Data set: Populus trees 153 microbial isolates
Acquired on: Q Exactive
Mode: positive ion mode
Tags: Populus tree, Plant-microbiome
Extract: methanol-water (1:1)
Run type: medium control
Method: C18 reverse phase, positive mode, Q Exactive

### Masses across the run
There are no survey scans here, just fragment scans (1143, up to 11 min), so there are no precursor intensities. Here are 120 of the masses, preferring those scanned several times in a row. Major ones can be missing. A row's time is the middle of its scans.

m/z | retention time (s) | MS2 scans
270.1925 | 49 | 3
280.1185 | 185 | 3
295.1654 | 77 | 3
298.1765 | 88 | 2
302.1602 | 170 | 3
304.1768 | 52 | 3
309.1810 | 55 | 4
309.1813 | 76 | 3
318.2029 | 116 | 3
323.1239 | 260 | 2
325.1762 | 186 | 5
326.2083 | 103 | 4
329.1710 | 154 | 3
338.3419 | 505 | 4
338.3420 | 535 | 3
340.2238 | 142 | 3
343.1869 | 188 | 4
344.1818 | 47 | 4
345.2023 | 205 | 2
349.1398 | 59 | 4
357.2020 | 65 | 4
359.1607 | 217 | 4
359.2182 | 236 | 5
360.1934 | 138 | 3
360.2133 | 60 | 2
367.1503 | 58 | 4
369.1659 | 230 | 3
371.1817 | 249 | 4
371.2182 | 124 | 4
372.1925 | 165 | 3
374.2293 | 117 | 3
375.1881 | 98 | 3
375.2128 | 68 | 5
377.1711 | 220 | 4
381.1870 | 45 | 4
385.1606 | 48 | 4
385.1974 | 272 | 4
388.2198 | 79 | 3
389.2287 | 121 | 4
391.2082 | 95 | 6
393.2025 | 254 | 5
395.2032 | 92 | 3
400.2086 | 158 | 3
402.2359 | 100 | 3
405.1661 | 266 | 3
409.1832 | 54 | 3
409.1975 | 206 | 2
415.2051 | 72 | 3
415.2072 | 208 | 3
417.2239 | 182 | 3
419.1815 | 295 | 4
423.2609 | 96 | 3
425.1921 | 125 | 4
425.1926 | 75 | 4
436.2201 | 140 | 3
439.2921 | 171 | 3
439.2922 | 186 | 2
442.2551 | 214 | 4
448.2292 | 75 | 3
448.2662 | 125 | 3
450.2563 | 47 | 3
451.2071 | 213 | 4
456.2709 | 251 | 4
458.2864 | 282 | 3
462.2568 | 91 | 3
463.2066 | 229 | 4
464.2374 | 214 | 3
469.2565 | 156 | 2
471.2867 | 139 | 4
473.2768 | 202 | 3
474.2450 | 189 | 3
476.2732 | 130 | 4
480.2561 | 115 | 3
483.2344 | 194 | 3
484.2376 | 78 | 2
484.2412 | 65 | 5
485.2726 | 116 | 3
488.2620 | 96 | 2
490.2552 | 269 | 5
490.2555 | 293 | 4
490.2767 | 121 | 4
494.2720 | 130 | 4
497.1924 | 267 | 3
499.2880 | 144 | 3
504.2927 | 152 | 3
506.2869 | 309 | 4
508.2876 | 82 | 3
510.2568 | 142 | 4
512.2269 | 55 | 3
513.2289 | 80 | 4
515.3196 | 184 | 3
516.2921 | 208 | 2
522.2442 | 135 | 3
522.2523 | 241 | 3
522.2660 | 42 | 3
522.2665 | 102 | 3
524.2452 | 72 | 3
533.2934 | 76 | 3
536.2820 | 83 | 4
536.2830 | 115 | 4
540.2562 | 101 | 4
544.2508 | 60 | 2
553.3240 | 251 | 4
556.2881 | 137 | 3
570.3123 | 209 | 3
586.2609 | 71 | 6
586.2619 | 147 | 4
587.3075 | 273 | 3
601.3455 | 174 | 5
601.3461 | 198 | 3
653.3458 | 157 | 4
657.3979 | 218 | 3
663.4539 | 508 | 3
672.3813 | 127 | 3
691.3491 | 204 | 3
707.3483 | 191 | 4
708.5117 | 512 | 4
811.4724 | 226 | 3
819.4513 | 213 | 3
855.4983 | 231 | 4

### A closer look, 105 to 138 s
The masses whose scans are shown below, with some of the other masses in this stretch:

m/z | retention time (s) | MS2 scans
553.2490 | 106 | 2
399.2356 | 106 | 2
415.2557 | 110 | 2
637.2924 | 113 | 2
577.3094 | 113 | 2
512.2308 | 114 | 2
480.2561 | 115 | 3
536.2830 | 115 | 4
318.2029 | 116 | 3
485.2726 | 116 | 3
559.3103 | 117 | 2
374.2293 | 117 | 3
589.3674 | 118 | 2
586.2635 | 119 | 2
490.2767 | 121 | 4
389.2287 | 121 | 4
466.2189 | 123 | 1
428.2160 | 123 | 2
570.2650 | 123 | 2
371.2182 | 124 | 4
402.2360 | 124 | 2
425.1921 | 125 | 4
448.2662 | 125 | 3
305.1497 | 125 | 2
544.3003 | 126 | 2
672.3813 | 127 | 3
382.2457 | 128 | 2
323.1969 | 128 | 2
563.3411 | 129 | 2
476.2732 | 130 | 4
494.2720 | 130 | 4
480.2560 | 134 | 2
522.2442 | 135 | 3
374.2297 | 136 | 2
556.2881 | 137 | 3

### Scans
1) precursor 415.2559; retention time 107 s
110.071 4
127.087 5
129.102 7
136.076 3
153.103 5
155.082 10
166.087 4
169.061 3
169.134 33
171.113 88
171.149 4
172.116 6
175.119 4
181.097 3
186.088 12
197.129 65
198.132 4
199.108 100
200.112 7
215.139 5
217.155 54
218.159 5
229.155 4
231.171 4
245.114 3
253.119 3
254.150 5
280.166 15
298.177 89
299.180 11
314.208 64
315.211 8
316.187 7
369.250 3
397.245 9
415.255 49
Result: Likely formula C19H34N4O6 ([M+H]+, ion C19H35N4O6+). Confidence 0.99. Likely class: Polypeptides.
Peaks: 127.087 = C6H11N2O+ | 153.103 = C8H13N2O+ | 155.082 = C7H11N2O2+ | 166.087 = C9H12NO2+ | 169.134 = C9H17N2O+ | 171.113 = C8H15N2O2+ | 171.149 = C9H19N2O+ | 186.088 = C7H12N3O3+ | 197.129 = C10H17N2O2+ | 199.108 = C9H15N2O3+ | 215.139 = C10H19N2O3+ | 217.155 = C10H21N2O3+ | 229.155 = C11H21N2O3+ | 254.150 = C12H20N3O3+ | 280.166 = C14H22N3O3+ | 298.177 = C14H24N3O4+ | 314.208 = C15H28N3O4+ | 316.187 = C14H26N3O5+ | 397.245 = C19H33N4O5+ | 415.255 = C19H35N4O6+ precursor
Ranked candidates for C19H34N4O6 [M+H]+: CC(C)C(NC(=O)C(NC(=O)C1CCCN1C(=O)C(N)C(C)O)C(C)C)C(=O)O (in silico) 0.18 | other 0.82

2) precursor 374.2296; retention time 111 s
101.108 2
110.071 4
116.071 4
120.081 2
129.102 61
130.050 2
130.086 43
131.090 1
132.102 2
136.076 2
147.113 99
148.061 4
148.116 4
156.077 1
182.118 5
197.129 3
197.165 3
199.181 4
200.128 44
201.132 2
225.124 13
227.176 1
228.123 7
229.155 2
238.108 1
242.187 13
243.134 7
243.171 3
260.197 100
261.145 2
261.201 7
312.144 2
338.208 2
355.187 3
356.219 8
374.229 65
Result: Likely formula C17H31N3O6 ([M+H]+, ion C17H32N3O6+). Confidence 0.97.
Peaks: 116.071 = C5H10NO2+ | 130.086 = C6H12NO2+ | 147.113 = C6H15N2O2+ | 182.118 = C10H16NO2+ | 200.128 = C10H18NO3+ | 225.124 = C11H17N2O3+ | 228.123 = C11H18NO4+ | 242.187 = C12H24N3O2+ | 243.134 = C11H19N2O4+ | 260.197 = C12H26N3O3+ | 356.219 = C17H30N3O5+ | 374.229 = C17H32N3O6+ precursor

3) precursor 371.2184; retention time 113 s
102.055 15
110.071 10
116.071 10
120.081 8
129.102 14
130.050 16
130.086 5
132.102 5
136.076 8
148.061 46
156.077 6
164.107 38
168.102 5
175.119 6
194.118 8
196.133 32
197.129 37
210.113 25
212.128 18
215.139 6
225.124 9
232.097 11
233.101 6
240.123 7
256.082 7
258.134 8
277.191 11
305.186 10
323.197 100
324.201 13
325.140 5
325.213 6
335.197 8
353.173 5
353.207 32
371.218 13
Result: Best ion formula, uncertain: C18H31N2O6+. Confidence 0.56.
Peaks: 102.055 = C4H8NO2+ | 116.071 = C5H10NO2+ | 130.050 = C5H8NO3+ | 130.086 = C6H12NO2+ | 132.102 = C6H14NO2+ | 136.076 = C8H10NO+ | 148.061 = C5H10NO4+ | 164.107 = C10H14NO+ | 168.102 = C9H14NO2+ | 194.118 = C11H16NO2+ | 196.133 = C11H18NO2+ | 197.129 = C10H17N2O2+ | 210.113 = C11H16NO3+ | 212.128 = C11H18NO3+ | 215.139 = C10H19N2O3+ | 225.124 = C11H17N2O3+ | 240.123 = C12H18NO4+ | 256.082 = C11H14NO6+ | 258.134 = C12H20NO5+ | 277.191 = C16H25N2O2+ | 305.186 = C17H25N2O3+ | 323.197 = C17H27N2O4+ | 325.213 = C17H29N2O4+ | 335.197 = C18H27N2O4+ | 353.207 = C18H29N2O5+ | 371.218 = C18H31N2O6+ precursor

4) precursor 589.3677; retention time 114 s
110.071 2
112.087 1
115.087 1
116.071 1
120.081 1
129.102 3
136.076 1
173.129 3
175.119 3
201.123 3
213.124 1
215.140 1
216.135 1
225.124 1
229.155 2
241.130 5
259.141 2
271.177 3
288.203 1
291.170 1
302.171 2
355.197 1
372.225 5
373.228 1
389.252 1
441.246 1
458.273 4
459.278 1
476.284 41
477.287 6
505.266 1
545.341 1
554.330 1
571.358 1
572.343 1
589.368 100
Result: Likely formula C25H48N8O8 ([M+H]+, ion C25H49N8O8+). Confidence 0.98.
Peaks: 173.129 = C8H17N2O2+ | 175.119 = C6H15N4O2+ | 201.123 = C9H17N2O3+ | 229.155 = C11H21N2O3+ | 241.130 = C10H17N4O3+ | 271.177 = C12H23N4O3+ | 372.225 = C16H30N5O5+ | 458.273 = C19H36N7O6+ | 476.284 = C19H38N7O7+ | 589.368 = C25H49N8O8+ precursor

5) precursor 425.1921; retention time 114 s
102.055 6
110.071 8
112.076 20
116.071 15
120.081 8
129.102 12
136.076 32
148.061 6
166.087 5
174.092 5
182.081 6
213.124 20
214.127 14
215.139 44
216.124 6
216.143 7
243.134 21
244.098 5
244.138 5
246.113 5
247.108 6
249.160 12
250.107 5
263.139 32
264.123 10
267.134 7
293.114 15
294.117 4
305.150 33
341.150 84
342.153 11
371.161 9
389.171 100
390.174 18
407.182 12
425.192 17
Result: Likely formula C20H28N2O8 ([M+H]+, ion C20H29N2O8+). Confidence 0.95. Likely class: Carboxylic acids and derivatives.
Peaks: 102.055 = C4H8NO2+ | 112.076 = C6H10NO+ | 116.071 = C5H10NO2+ | 136.076 = C8H10NO+ | 148.061 = C5H10NO4+ | 166.087 = C9H12NO2+ | 174.092 = C11H12NO+ | 182.081 = C9H12NO3+ | 213.124 = C10H17N2O3+ | 215.139 = C10H19N2O3+ | 216.124 = C10H18NO4+ | 243.134 = C11H19N2O4+ | 244.098 = C14H14NO3+ | 246.113 = C14H16NO3+ | 247.108 = C13H15N2O3+ | 249.160 = C14H21N2O2+ | 250.107 = C13H16NO4+ | 263.139 = C14H19N2O3+ | 264.123 = C14H18NO4+ | 267.134 = C13H19N2O4+ | 293.114 = C14H17N2O5+ | 305.150 = C16H21N2O4+ | 341.150 = C19H21N2O4+ | 371.161 = C20H23N2O5+ | 389.171 = C20H25N2O6+ | 407.182 = C20H27N2O7+ | 425.192 = C20H29N2O8+ precursor

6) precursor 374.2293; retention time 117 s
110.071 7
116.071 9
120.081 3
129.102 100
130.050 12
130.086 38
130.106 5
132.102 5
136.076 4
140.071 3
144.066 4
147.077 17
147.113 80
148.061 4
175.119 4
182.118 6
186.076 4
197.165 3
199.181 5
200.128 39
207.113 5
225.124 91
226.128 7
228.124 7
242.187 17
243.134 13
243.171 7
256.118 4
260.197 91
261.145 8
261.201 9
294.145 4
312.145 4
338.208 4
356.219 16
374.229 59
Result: Likely formula C17H31N3O6 ([M+H]+, ion C17H32N3O6+). Confidence 0.99.
Peaks: 110.071 = C5H8N3+ | 116.071 = C5H10NO2+ | 130.050 = C5H8NO3+ | 130.086 = C6H12NO2+ | 132.102 = C6H14NO2+ | 136.076 = C8H10NO+ | 144.066 = C6H10NO3+ | 147.077 = C5H11N2O3+ | 147.113 = C6H15N2O2+ | 182.118 = C10H16NO2+ | 186.076 = C8H12NO4+ | 199.181 = C11H23N2O+ | 200.128 = C10H18NO3+ | 225.124 = C11H17N2O3+ | 228.124 = C11H18NO4+ | 242.187 = C12H24N3O2+ | 243.134 = C11H19N2O4+ | 243.171 = C12H23N2O3+ | 256.118 = C12H18NO5+ | 260.197 = C12H26N3O3+ | 261.145 = C11H21N2O5+ | 356.219 = C17H30N3O5+ | 374.229 = C17H32N3O6+ precursor

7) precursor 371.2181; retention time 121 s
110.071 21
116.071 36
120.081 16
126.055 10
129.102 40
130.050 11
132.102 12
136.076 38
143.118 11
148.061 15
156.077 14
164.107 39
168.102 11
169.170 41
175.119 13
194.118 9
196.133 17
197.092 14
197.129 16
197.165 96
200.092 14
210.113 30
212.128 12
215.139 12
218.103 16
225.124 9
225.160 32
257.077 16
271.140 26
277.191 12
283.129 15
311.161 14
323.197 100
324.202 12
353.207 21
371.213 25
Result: Best ion formula, uncertain: C18H31N2O6+. Confidence 0.52.
Peaks: 116.071 = C5H10NO2+ | 126.055 = C6H8NO2+ | 130.050 = C5H8NO3+ | 132.102 = C6H14NO2+ | 136.076 = C8H10NO+ | 143.118 = C7H15N2O+ | 148.061 = C5H10NO4+ | 164.107 = C10H14NO+ | 168.102 = C9H14NO2+ | 169.170 = C10H21N2+ | 194.118 = C11H16NO2+ | 196.133 = C11H18NO2+ | 197.092 = C9H13N2O3+ | 197.129 = C10H17N2O2+ | 197.165 = C11H21N2O+ | 200.092 = C9H14NO4+ | 210.113 = C11H16NO3+ | 212.128 = C11H18NO3+ | 215.139 = C10H19N2O3+ | 218.103 = C9H16NO5+ | 225.124 = C11H17N2O3+ | 225.160 = C12H21N2O2+ | 257.077 = C10H13N2O6+ | 277.191 = C16H25N2O2+ | 283.129 = C13H19N2O5+ | 311.161 = C15H23N2O5+ | 323.197 = C17H27N2O4+ | 353.207 = C18H29N2O5+

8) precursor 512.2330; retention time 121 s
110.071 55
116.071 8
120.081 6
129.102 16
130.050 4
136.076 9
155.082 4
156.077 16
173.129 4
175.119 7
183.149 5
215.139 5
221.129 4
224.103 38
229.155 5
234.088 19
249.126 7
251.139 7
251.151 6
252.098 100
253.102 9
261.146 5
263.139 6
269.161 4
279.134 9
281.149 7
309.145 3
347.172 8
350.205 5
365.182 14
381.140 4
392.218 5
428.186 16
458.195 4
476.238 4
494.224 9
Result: Likely formula C22H33N5O9 ([M+H]+, ion C22H34N5O9+). Confidence 0.94.
Peaks: 110.071 = C5H8N3+ | 116.071 = C5H10NO2+ | 136.076 = C8H10NO+ | 156.077 = C6H10N3O2+ | 173.129 = C8H17N2O2+ | 175.119 = C6H15N4O2+ | 183.149 = C10H19N2O+ | 215.139 = C10H19N2O3+ | 221.129 = C12H17N2O2+ | 224.103 = C10H14N3O3+ | 229.155 = C11H21N2O3+ | 234.088 = C11H12N3O3+ | 251.139 = C13H19N2O3+ | 251.151 = C12H19N4O2+ | 252.098 = C11H14N3O4+ | 261.146 = C11H21N2O5+ | 263.139 = C14H19N2O3+ | 279.134 = C14H19N2O4+ | 281.149 = C14H21N2O4+ | 347.172 = C17H23N4O4+ | 392.218 = C20H30N3O5+ | 494.224 = C22H32N5O8+

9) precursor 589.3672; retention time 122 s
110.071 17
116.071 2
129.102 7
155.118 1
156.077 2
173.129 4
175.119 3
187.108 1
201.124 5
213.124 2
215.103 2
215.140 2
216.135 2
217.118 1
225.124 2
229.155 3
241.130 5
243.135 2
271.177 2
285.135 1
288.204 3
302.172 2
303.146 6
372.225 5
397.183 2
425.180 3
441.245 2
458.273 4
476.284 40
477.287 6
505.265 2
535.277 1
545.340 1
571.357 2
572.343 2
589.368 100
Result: Likely formula C25H48N8O8 ([M+H]+, ion C25H49N8O8+). Confidence 0.86.
Peaks: 110.071 = C5H8N3+ | 116.071 = C5H10NO2+ | 156.077 = C6H10N3O2+ | 173.129 = C8H17N2O2+ | 175.119 = C6H15N4O2+ | 201.124 = C9H17N2O3+ | 213.124 = C10H17N2O3+ | 215.140 = C10H19N2O3+ | 229.155 = C11H21N2O3+ | 241.130 = C10H17N4O3+ | 271.177 = C12H23N4O3+ | 288.204 = C12H26N5O3+ | 303.146 = C15H19N4O3+ | 372.225 = C16H30N5O5+ | 458.273 = C19H36N7O6+ | 476.284 = C19H38N7O7+ | 589.368 = C25H49N8O8+ precursor

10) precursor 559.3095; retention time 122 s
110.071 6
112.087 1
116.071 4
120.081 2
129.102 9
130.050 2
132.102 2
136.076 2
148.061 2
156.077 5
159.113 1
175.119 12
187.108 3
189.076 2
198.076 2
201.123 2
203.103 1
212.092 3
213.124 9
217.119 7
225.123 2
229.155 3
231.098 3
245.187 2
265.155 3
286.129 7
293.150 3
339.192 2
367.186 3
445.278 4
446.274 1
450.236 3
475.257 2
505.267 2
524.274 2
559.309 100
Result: Best ion formula, uncertain: C24H43N6O9+. A better scan would help confirm this. Confidence 0.70.
Peaks: 110.071 = C5H8N3+ | 112.087 = C5H10N3+ | 116.071 = C5H10NO2+ | 130.050 = C5H8NO3+ | 132.102 = C6H14NO2+ | 136.076 = C8H10NO+ | 148.061 = C5H10NO4+ | 156.077 = C6H10N3O2+ | 159.113 = C7H15N2O2+ | 175.119 = C6H15N4O2+ | 187.108 = C8H15N2O3+ | 189.076 = C8H13O5+ | 198.076 = C9H12NO4+ | 201.123 = C9H17N2O3+ | 203.103 = C8H15N2O4+ | 212.092 = C10H14NO4+ | 213.124 = C10H17N2O3+ | 217.119 = C9H17N2O4+ | 225.123 = C11H17N2O3+ | 229.155 = C11H21N2O3+ | 231.098 = C9H15N2O5+ | 245.187 = C12H25N2O3+ | 265.155 = C14H21N2O3+ | 293.150 = C15H21N2O4+ | 339.192 = C17H27N2O5+ | 367.186 = C18H27N2O6+ | 445.278 = C19H37N6O6+ | 450.236 = C21H32N5O6+ | 524.274 = C24H38N5O8+ | 559.309 = C24H43N6O9+ precursor

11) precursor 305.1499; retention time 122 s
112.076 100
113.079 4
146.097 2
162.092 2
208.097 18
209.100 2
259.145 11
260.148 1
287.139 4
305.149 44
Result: The ion is C16H21N2O4+. Confidence 0.98. Likely class: Carboxylic acids and derivatives. Possibly formed in the source.
Peaks: 112.076 = C6H10NO+ | 208.097 = C11H14NO3+ | 259.145 = C15H19N2O2+ | 287.139 = C16H19N2O3+ | 305.149 = C16H21N2O4+ precursor

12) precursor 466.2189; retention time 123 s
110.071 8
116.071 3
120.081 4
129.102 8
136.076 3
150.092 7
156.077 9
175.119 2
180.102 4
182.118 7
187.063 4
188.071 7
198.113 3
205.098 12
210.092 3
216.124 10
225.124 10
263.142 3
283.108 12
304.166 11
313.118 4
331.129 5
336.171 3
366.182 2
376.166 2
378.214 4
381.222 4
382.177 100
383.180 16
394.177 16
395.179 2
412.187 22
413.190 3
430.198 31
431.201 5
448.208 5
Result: Likely formula C22H31N3O8 ([M+H]+, ion C22H32N3O8+). Confidence 0.80.
Peaks: 110.071 = C5H8N3+ | 150.092 = C9H12NO+ | 156.077 = C6H10N3O2+ | 182.118 = C10H16NO2+ | 188.071 = C11H10NO2+ | 205.098 = C11H13N2O2+ | 216.124 = C10H18NO4+ | 225.124 = C11H17N2O3+ | 304.166 = C16H22N3O3+ | 331.129 = C17H19N2O5+ | 382.177 = C21H24N3O4+ | 394.177 = C22H24N3O4+ | 412.187 = C22H26N3O5+ | 430.198 = C22H28N3O6+ | 448.208 = C22H30N3O7+

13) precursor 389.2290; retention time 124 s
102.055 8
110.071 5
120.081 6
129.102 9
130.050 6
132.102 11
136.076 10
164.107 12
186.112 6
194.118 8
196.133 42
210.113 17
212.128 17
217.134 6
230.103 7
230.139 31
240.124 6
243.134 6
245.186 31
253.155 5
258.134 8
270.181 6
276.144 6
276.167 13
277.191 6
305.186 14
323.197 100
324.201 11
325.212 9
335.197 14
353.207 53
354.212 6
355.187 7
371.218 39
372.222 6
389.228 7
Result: Likely formula C18H32N2O7 ([M+H]+, ion C18H33N2O7+). Confidence 0.91.
Peaks: 102.055 = C4H8NO2+ | 130.050 = C5H8NO3+ | 132.102 = C6H14NO2+ | 136.076 = C8H10NO+ | 164.107 = C10H14NO+ | 186.112 = C9H16NO3+ | 194.118 = C11H16NO2+ | 196.133 = C11H18NO2+ | 210.113 = C11H16NO3+ | 212.128 = C11H18NO3+ | 230.103 = C10H16NO5+ | 230.139 = C11H20NO4+ | 240.124 = C12H18NO4+ | 243.134 = C11H19N2O4+ | 245.186 = C12H25N2O3+ | 253.155 = C13H21N2O3+ | 258.134 = C12H20NO5+ | 276.144 = C12H22NO6+ | 277.191 = C16H25N2O2+ | 305.186 = C17H25N2O3+ | 323.197 = C17H27N2O4+ | 325.212 = C17H29N2O4+ | 335.197 = C18H27N2O4+ | 353.207 = C18H29N2O5+ | 355.187 = C17H27N2O6+ | 371.218 = C18H31N2O6+ | 389.228 = C18H33N2O7+ precursor

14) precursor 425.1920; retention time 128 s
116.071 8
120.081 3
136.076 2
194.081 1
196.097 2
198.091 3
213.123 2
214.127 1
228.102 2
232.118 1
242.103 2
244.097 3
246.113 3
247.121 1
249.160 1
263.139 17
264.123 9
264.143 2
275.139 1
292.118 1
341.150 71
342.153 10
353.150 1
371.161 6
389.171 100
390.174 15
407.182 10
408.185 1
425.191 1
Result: Likely formula C20H28N2O8 ([M+H]+, ion C20H29N2O8+). Confidence 0.98.
Peaks: 116.071 = C5H10NO2+ | 263.139 = C14H19N2O3+ | 264.123 = C14H18NO4+ | 341.150 = C19H21N2O4+ | 371.161 = C20H23N2O5+ | 389.171 = C20H25N2O6+ | 407.182 = C20H27N2O7+ | 425.191 = C20H29N2O8+ precursor
Ranked candidates for C20H28N2O8 [M+H]+: O=C(CNC(Cc1ccccc1)C(=O)N1CCCC1C(=O)O)C(O)C(O)C(O)CO (in silico) 0.16 | O=C(O)C1CCCN1C(=O)C(Cc1ccccc1)NCC1(O)OC(CO)C(O)C1O (in silico) 0.03 | other 0.81

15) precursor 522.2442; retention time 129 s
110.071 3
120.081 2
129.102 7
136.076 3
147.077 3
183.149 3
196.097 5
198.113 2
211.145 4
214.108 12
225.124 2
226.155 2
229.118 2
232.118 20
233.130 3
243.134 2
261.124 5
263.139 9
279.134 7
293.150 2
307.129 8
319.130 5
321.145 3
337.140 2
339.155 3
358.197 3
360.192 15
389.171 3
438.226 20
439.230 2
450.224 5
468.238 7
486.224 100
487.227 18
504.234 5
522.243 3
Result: Likely formula C25H35N3O9 ([M+H]+, ion C25H36N3O9+). Confidence 0.93.
Peaks: 196.097 = C10H14NO3+ | 214.108 = C10H16NO4+ | 232.118 = C10H18NO5+ | 261.124 = C14H17N2O3+ | 263.139 = C14H19N2O3+ | 279.134 = C14H19N2O4+ | 307.129 = C15H19N2O5+ | 319.130 = C16H19N2O5+ | 360.192 = C19H26N3O4+ | 438.226 = C23H34O8+• | 450.224 = C22H32N3O7+ | 486.224 = C25H32N3O7+ | 504.234 = C25H34N3O8+ | 522.243 = C25H36N3O9+ precursor

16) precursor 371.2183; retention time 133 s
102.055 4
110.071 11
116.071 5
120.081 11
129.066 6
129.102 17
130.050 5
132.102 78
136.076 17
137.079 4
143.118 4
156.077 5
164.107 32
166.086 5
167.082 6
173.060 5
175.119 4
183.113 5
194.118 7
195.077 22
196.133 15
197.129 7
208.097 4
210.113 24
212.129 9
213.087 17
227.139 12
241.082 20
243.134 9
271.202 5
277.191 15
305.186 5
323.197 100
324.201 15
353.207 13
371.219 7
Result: Elutes with scan 13, and together they fit one molecule, C18H32N2O7, as [M+H]+ there and [M+H-H2O]+ here. So this ion is probably C18H31N2O6+.
Peaks: 102.055 = C4H8NO2+ | 116.071 = C5H10NO2+ | 129.066 = C5H9N2O2+ | 130.050 = C5H8NO3+ | 132.102 = C6H14NO2+ | 136.076 = C8H10NO+ | 164.107 = C10H14NO+ | 166.086 = C9H12NO2+ | 167.082 = C8H11N2O2+ | 173.060 = C11H9O2+ | 183.113 = C9H15N2O2+ | 194.118 = C11H16NO2+ | 195.077 = C9H11N2O3+ | 196.133 = C11H18NO2+ | 197.129 = C10H17N2O2+ | 208.097 = C11H14NO3+ | 210.113 = C11H16NO3+ | 212.129 = C11H18NO3+ | 213.087 = C9H13N2O4+ | 227.139 = C11H19N2O3+ | 241.082 = C10H13N2O5+ | 243.134 = C11H19N2O4+ | 271.202 = C14H27N2O3+ | 277.191 = C16H25N2O2+ | 305.186 = C17H25N2O3+ | 323.197 = C17H27N2O4+ | 353.207 = C18H29N2O5+ | 371.219 = C18H31N2O6+ precursor

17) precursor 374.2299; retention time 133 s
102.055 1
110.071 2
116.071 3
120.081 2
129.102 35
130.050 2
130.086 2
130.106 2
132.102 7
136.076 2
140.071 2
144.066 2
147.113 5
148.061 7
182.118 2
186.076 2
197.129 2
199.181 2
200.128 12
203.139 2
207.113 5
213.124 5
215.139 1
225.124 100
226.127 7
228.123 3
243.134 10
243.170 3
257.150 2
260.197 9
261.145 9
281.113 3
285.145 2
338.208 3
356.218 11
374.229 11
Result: Likely formula C17H31N3O6 ([M+H]+, ion C17H32N3O6+). Confidence 0.96.
Peaks: 132.102 = C6H14NO2+ | 147.113 = C6H15N2O2+ | 148.061 = C5H10NO4+ | 200.128 = C10H18NO3+ | 213.124 = C10H17N2O3+ | 225.124 = C11H17N2O3+ | 243.134 = C11H19N2O4+ | 260.197 = C12H26N3O3+ | 261.145 = C11H21N2O5+ | 356.218 = C17H30N3O5+ | 374.229 = C17H32N3O6+ precursor

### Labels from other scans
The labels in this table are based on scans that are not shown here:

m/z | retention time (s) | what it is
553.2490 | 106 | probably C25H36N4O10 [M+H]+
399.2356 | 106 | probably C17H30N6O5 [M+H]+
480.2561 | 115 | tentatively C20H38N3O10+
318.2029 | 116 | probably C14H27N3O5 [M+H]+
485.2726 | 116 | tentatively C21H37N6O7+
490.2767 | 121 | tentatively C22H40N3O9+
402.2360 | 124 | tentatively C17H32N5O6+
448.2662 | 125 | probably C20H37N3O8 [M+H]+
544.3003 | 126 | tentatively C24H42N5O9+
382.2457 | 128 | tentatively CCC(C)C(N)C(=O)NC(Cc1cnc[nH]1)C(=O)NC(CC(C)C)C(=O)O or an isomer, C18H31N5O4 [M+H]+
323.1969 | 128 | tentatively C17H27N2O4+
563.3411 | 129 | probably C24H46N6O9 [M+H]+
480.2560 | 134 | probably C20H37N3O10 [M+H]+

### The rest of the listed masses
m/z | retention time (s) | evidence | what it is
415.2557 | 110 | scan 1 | probably C19H34N4O6 [M+H]+
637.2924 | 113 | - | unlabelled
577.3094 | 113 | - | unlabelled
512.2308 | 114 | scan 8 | probably C22H33N5O9 [M+H]+
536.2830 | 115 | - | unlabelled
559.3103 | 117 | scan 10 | tentatively C24H43N6O9+
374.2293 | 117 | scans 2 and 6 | probably C17H31N3O6 [M+H]+
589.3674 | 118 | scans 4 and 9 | probably C25H48N8O8 [M+H]+
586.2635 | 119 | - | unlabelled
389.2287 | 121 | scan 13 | probably C18H32N2O7 [M+H]+
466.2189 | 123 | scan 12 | probably C22H31N3O8 [M+H]+
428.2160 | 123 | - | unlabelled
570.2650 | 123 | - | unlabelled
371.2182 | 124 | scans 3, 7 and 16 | tentatively C18H31N2O6+
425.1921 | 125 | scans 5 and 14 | probably C20H28N2O8 [M+H]+
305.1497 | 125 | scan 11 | C16H21N2O4+
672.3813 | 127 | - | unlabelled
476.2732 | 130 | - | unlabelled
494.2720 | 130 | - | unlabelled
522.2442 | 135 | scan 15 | probably C25H35N3O9 [M+H]+
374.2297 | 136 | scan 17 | probably C17H31N3O6 [M+H]+
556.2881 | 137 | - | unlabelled